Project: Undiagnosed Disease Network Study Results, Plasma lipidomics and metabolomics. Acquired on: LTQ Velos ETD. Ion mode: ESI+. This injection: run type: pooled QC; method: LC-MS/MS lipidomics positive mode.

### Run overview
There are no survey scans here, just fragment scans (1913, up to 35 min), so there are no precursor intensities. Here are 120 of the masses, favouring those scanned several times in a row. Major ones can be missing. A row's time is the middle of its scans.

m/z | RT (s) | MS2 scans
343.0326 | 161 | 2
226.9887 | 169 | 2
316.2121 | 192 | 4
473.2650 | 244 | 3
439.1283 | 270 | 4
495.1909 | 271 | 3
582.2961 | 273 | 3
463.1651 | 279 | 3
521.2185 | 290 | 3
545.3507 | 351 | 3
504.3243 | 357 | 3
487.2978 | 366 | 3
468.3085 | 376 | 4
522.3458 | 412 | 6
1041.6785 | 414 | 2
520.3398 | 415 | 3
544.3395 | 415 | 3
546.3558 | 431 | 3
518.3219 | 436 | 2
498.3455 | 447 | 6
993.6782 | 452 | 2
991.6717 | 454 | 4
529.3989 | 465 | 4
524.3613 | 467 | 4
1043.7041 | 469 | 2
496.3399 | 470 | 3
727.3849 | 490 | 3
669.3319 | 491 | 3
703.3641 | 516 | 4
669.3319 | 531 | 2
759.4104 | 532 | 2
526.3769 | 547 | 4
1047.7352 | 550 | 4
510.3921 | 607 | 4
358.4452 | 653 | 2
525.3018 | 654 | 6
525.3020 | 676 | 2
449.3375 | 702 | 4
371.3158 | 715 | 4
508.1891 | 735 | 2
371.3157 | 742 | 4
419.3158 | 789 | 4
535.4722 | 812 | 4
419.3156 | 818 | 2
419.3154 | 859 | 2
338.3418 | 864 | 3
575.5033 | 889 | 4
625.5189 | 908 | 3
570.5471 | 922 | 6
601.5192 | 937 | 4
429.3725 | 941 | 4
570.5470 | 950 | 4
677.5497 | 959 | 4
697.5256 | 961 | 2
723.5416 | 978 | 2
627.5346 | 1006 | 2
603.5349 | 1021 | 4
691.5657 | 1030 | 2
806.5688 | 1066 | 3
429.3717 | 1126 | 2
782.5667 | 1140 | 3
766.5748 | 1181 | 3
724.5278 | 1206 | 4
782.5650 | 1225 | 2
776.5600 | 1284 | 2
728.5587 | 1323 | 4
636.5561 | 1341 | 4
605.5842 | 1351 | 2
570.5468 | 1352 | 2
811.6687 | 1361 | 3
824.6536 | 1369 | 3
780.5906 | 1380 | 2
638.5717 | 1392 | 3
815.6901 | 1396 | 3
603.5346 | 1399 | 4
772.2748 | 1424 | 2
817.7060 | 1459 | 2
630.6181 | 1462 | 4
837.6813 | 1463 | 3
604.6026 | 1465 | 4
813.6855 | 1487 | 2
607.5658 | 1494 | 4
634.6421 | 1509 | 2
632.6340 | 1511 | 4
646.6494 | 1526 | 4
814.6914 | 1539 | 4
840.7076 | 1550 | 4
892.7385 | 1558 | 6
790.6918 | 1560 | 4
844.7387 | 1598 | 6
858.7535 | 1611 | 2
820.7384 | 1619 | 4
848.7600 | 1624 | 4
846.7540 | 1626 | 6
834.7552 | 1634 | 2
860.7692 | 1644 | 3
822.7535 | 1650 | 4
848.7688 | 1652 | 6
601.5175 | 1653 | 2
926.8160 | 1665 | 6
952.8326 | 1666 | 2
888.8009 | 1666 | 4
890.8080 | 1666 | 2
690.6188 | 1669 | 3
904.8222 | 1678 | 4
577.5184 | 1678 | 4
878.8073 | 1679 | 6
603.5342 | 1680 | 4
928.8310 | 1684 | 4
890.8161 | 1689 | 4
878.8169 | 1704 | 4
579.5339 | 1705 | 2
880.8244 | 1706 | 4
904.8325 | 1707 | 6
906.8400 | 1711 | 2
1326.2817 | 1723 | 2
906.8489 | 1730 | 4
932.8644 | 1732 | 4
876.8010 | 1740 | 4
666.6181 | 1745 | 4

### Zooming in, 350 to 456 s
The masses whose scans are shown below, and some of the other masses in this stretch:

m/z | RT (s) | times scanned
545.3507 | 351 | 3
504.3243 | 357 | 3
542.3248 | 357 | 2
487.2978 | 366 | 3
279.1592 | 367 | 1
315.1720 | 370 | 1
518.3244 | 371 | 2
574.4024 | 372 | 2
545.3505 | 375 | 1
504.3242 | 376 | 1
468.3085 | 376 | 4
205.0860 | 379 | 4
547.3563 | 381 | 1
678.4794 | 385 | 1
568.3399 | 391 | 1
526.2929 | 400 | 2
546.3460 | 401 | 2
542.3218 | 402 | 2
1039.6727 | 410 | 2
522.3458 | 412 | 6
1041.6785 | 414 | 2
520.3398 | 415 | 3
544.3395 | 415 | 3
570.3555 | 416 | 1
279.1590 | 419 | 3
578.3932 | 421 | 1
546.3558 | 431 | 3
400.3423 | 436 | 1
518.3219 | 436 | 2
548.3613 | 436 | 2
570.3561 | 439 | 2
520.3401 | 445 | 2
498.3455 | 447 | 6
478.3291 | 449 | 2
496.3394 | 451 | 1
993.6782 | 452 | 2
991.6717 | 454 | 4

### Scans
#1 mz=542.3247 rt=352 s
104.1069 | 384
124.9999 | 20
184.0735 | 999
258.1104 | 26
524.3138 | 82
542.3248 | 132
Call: LPC 20:5, C28H48NO7P, [M+H]+; lysophosphatidylcholine by its class-specific fragments.
Annotated peaks: m/z 542.3248 C28H49NO7P+ (precursor); m/z 524.3138 C28H47NO6P+; m/z 184.0735 C5H15NO4P+; m/z 104.1069 C5H14NO+

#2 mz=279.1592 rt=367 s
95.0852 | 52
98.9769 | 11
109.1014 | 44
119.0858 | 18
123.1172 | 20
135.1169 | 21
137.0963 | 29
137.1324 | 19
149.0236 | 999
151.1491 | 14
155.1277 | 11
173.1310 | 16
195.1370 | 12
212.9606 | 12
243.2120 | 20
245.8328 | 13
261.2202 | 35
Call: Level 3: C16H22O4 | [M+H]+ | Dibutyl phthalate or isomer | CCCCOC(=O)c1ccccc1C(=O)OCCCC.
Annotated peaks: m/z 149.0236 C8H5O3+; m/z 137.1324 C10H17+; m/z 137.0963 C9H13O+; m/z 135.1169 C10H15+; m/z 123.1172 C9H15+; m/z 119.0858 C9H11+; m/z 109.1014 C8H13+; m/z 95.0852 C7H11+

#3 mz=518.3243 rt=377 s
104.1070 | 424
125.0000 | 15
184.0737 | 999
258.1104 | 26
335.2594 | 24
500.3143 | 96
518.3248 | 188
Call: LPC 18:3, C26H48NO7P, [M+H]+; lysophosphatidylcholine by its class-specific fragments.
Annotated peaks: m/z 518.3248 C26H49NO7P+ (precursor); m/z 500.3143 C26H47NO6P+; m/z 184.0737 C5H15NO4P+; m/z 104.1070 C5H14NO+

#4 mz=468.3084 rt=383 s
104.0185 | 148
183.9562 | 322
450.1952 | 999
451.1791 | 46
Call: Ion formula C22H47NO7P+; adduct and structure open. A better scan would help confirm this. Much of the strong signal is not assigned to this ion.

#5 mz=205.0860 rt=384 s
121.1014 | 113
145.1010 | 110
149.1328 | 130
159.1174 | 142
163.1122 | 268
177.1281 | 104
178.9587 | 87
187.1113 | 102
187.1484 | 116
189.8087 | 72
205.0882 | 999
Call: Tentative composition C12H13O3+. A better scan would help confirm this.

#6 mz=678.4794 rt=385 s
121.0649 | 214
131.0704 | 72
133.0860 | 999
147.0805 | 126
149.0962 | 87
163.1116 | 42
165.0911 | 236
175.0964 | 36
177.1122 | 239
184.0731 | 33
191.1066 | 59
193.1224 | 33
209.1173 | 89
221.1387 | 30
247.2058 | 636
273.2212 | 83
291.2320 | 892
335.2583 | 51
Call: Tentatively CCCCCCCCCc1ccc(OCCOCCOCCOCCOCCOCCOCCOCCOCCOCCO)cc1 or a related isomer (C35H64O11, [M+NH4]+).
Candidates for C35H64O11 [M+NH4]+, with the chance of each: CCCCCCCCCc1ccc(OCCOCCOCCOCCOCCOCCOCCOCCOCCOCCO)cc1 0.34; CC(C)CC(C)CC(C)c1ccc(OCCOCCOCCOCCOCCOCCOCCOCCOCCOCCO)cc1 0.06; CCC(C)CCC(CC)c1ccc(OCCOCCOCCOCCOCCOCCOCCOCCOCCOCCO)cc1 0.06; CCCCCCC(C)(C)c1ccc(OCCOCCOCCOCCOCCOCCOCCOCCOCCOCCO)cc1 0.04; CC(C)CCCCCCc1ccc(OCCOCCOCCOCCOCCOCCOCCOCCOCCOCCO)cc1 0.03; none of these 0.47
Annotated peaks: m/z 335.2583 C21H35O3+; m/z 291.2320 C19H31O2+; m/z 273.2212 C19H29O+; m/z 247.2058 C17H27O+; m/z 209.1173 C12H17O3+; m/z 191.1066 C12H15O2+; m/z 177.1122 C8H17O4+; m/z 165.0911 C10H13O2+; m/z 163.1116 C11H15O+; m/z 149.0962 C10H13O+; m/z 147.0805 C10H11O+; m/z 133.0860 C6H13O3+; m/z 131.0704 C6H11O3+; m/z 121.0649 C8H9O+

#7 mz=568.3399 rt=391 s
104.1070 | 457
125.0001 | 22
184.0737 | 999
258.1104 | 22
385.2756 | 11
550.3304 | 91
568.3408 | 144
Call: Fragments are those of a lysophosphatidylcholine. Mass fits LPC 22:6, C30H50NO7P, as [M+H]+. Double-bond position and branching are not determined.
Annotated peaks: m/z 568.3408 C30H51NO7P+ (precursor); m/z 550.3304 C30H49NO6P+; m/z 184.0737 C5H15NO4P+; m/z 104.1070 C5H14NO+

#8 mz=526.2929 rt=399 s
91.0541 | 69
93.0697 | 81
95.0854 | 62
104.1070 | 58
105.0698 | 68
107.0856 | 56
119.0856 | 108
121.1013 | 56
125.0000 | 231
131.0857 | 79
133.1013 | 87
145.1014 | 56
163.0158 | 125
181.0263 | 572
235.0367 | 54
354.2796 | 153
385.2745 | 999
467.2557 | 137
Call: lysophosphatidylethanolamine; LPE 22:6; C27H44NO7P; [M+H]+.
Annotated peaks: m/z 467.2557 C25H40O6P+; m/z 385.2745 C25H37O3+; m/z 354.2796 C24H36NO+; m/z 235.0367 C8H12O6P+; m/z 181.0263 C5H10O5P+; m/z 163.0158 C5H8O4P+; m/z 145.1014 C11H13+; m/z 133.1013 C10H13+; m/z 131.0857 C10H11+; m/z 121.1013 C9H13+; m/z 119.0856 C9H11+; m/z 107.0856 C8H11+; m/z 105.0698 C8H9+; m/z 95.0854 C7H11+; m/z 93.0697 C7H9+; m/z 91.0541 C7H7+

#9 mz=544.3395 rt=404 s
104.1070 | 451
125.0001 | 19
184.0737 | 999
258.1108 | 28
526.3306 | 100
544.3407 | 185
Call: Level 3: LPC 20:4 | C28H50NO7P | [M+H]+.
Annotated peaks: m/z 544.3407 C28H51NO7P+ (precursor); m/z 526.3306 C28H49NO6P+; m/z 184.0737 C5H15NO4P+; m/z 104.1070 C5H14NO+

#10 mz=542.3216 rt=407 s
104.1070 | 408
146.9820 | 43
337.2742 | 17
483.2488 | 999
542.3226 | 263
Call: C26H50NNaO7P+; most likely C26H50NO7P as [M+Na]+. No structure assigned.
Annotated peaks: m/z 542.3226 C26H50NNaO7P+ (precursor); m/z 483.2488 C23H41NaO7P+; m/z 146.9820 C2H5NaO4P+; m/z 104.1070 C5H14NO+

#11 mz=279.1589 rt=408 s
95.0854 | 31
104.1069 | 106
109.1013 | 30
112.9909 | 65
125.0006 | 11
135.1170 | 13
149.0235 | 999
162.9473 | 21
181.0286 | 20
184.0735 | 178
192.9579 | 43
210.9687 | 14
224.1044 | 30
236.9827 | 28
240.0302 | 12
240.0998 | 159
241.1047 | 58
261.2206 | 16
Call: C16H23O4+; most likely C16H22O4 as [M+H]+. No structure assigned. A better scan would help confirm this.
Candidates for C16H22O4 [M+H]+, with the chance of each: Dibutyl phthalate, CCCCOC(=O)c1ccccc1C(=O)OCCCC 0.27; Diisobutyl phthalate, CC(C)COC(=O)c1ccccc1C(=O)OCC(C)C 0.07; Octyl hydrogen phthalate, CCCCCCCCOC(=O)c1ccccc1C(=O)O 0.06; none of these 0.60
Annotated peaks: m/z 149.0235 C8H5O3+

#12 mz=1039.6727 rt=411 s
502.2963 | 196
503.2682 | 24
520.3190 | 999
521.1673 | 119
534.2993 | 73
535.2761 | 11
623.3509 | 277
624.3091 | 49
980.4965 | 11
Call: Tentative composition C52H101N2O14P2+. A better scan would help confirm this. Much of the strong signal is not assigned to this ion.

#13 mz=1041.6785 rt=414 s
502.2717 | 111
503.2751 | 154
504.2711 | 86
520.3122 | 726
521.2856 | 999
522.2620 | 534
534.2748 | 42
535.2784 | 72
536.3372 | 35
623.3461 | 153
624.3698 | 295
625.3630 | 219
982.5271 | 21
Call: Tentative composition C52H101N2O14P2+. What was isolated is the M+2 isotope of that ion.

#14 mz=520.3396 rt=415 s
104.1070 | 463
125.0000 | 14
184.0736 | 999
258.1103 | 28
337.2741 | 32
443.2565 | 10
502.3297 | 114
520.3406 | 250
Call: Lipid: LPC 18:2 (C26H50NO7P, [M+H]+).
Annotated peaks: m/z 520.3406 C26H51NO7P+ (precursor); m/z 502.3297 C26H49NO6P+; m/z 184.0736 C5H15NO4P+; m/z 104.1070 C5H14NO+

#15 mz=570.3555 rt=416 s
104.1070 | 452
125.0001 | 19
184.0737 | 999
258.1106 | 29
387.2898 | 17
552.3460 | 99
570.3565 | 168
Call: Level 3: LPC 22:5 | C30H52NO7P | [M+H]+.
Annotated peaks: m/z 570.3565 C30H53NO7P+ (precursor); m/z 552.3460 C30H51NO6P+; m/z 184.0737 C5H15NO4P+; m/z 104.1070 C5H14NO+

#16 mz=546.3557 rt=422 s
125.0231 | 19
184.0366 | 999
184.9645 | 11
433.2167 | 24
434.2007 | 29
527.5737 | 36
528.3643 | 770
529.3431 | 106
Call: Tentative composition C28H53NO7P+.
Annotated peaks: m/z 184.0366 C4H11NO5P+

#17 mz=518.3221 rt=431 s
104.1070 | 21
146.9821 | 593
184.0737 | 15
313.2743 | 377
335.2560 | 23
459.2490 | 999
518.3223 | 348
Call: Tentatively the lipid LPC 16:0 (C24H50NO7P, [M+Na]+).
Annotated peaks: m/z 518.3223 C24H50NNaO7P+ (precursor); m/z 459.2490 C21H41NaO7P+; m/z 313.2743 C19H37O3+; m/z 146.9821 C2H5NaO4P+

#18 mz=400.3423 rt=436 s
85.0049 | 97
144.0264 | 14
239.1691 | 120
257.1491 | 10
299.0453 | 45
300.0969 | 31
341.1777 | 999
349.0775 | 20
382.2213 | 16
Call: Ion formula C23H46NO4+; adduct and structure open. Much of the strong signal is not assigned to this ion.

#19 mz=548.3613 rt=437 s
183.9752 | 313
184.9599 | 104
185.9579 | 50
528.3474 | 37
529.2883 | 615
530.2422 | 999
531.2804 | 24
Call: Tentative composition C28H53NO7P+. What was isolated is the M+2 isotope of that ion.

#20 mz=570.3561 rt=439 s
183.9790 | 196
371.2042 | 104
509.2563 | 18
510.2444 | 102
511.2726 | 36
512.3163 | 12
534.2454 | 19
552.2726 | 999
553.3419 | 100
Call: Ion formula C30H53NO7P+; adduct and structure open. A better scan would help confirm this. Much of the strong signal is not assigned to this ion.

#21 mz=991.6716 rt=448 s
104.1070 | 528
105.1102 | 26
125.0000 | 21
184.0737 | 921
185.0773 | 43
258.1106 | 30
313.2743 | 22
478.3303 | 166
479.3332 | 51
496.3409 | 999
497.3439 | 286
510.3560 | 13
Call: Ion formula C48H101N2O14P2+; adduct and structure open. Likely class: Glycerophospholipids.
Annotated peaks: m/z 184.0737 C5H15NO4P+; m/z 104.1070 C5H14NO+

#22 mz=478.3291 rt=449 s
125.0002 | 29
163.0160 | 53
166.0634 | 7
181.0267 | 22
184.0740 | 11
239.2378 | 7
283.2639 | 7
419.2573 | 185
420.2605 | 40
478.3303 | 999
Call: Ion formula C24H49NO6P+; adduct and structure open. Likely class: Glycerophospholipids.
Annotated peaks: m/z 478.3303 C24H49NO6P+ (precursor); m/z 419.2573 C21H40O6P+; m/z 184.0740 C5H15NO4P+; m/z 181.0267 C5H10O5P+; m/z 163.0160 C5H8O4P+; m/z 125.0002 C2H6O4P+

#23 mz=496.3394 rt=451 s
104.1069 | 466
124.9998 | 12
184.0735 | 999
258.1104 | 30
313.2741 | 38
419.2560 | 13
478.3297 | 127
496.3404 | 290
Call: Lipid: LPC 16:0 (C24H50NO7P, [M+H]+).
Annotated peaks: m/z 496.3404 C24H51NO7P+ (precursor); m/z 478.3297 C24H49NO6P+; m/z 184.0735 C5H15NO4P+; m/z 104.1069 C5H14NO+

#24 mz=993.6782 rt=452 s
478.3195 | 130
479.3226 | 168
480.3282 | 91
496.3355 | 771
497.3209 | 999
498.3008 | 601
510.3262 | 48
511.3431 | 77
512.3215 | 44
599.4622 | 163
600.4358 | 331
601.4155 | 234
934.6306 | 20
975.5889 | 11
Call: Tentative composition C48H101N2O14P2+. What was isolated is the M+2 isotope of that ion.

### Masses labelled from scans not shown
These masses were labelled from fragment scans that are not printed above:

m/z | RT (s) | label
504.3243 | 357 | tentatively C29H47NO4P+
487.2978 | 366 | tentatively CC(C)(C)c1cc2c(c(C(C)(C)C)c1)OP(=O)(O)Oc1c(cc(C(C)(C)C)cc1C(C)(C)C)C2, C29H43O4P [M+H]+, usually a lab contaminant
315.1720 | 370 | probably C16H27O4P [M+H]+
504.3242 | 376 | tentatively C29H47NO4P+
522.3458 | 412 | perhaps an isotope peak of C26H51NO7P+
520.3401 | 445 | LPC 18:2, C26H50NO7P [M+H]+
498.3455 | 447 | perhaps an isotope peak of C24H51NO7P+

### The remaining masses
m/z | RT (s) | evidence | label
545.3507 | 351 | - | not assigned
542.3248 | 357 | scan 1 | LPC 20:5, C28H48NO7P [M+H]+
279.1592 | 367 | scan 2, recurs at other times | tentatively Dibutyl phthalate or an isomer, C16H22O4 [M+H]+, usually a lab contaminant (perhaps background, or a peak's tail)
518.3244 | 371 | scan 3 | LPC 18:3, C26H48NO7P [M+H]+
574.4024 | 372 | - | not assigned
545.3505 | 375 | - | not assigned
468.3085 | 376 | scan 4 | probably C22H47NO7P+ (the spectrum may be mixed)
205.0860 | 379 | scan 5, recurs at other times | tentatively C12H13O3+ (perhaps background, or a peak's tail)
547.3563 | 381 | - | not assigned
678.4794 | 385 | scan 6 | tentatively CCCCCCCCCc1ccc(OCCOCCOCCOCCOCCOCCOCCOCCOCCOCCO)cc1 or an isomer, C35H64O11 [M+NH4]+, usually a lab contaminant
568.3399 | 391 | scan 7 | LPC 22:6, C30H50NO7P [M+H]+
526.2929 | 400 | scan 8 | LPE 22:6, C27H44NO7P [M+H]+
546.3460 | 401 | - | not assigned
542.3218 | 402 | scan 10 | probably C26H50NO7P [M+Na]+
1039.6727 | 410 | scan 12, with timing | probably [2M+H]+ of the molecule that gives 520.3398 (LPC 18:2)
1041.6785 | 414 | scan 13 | perhaps an isotope peak of C52H101N2O14P2+
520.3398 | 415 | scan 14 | LPC 18:2, C26H50NO7P [M+H]+
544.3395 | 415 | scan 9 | LPC 20:4, C28H50NO7P [M+H]+
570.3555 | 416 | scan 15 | LPC 22:5, C30H52NO7P [M+H]+
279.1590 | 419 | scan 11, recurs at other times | probably C16H22O4 [M+H]+ (perhaps background, or a peak's tail)
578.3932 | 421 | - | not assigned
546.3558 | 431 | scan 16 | tentatively C28H53NO7P+
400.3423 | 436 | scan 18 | probably C23H46NO4+ (the spectrum may be mixed)
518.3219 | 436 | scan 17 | tentatively LPC 16:0, C24H50NO7P [M+Na]+
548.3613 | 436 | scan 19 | perhaps an isotope peak of C28H53NO7P+
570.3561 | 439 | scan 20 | probably C30H53NO7P+ (the spectrum may be mixed)
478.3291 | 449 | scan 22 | C24H49NO6P+
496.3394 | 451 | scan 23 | LPC 16:0, C24H50NO7P [M+H]+
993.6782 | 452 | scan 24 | perhaps an isotope peak of C48H101N2O14P2+
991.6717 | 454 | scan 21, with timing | probably [2M+H]+ of the molecule that gives 496.3394 (LPC 16:0)

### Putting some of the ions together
- At 415 s, 2 masses probably come from one molecule, LPC 18:2 (C26H50NO7P): 520.3398 [M+H]+ and 1039.6727 [2M+H]+.
- At 451 s, 2 masses probably come from one molecule, LPC 16:0 (C24H50NO7P): 496.3394 [M+H]+ and 991.6717 [2M+H]+.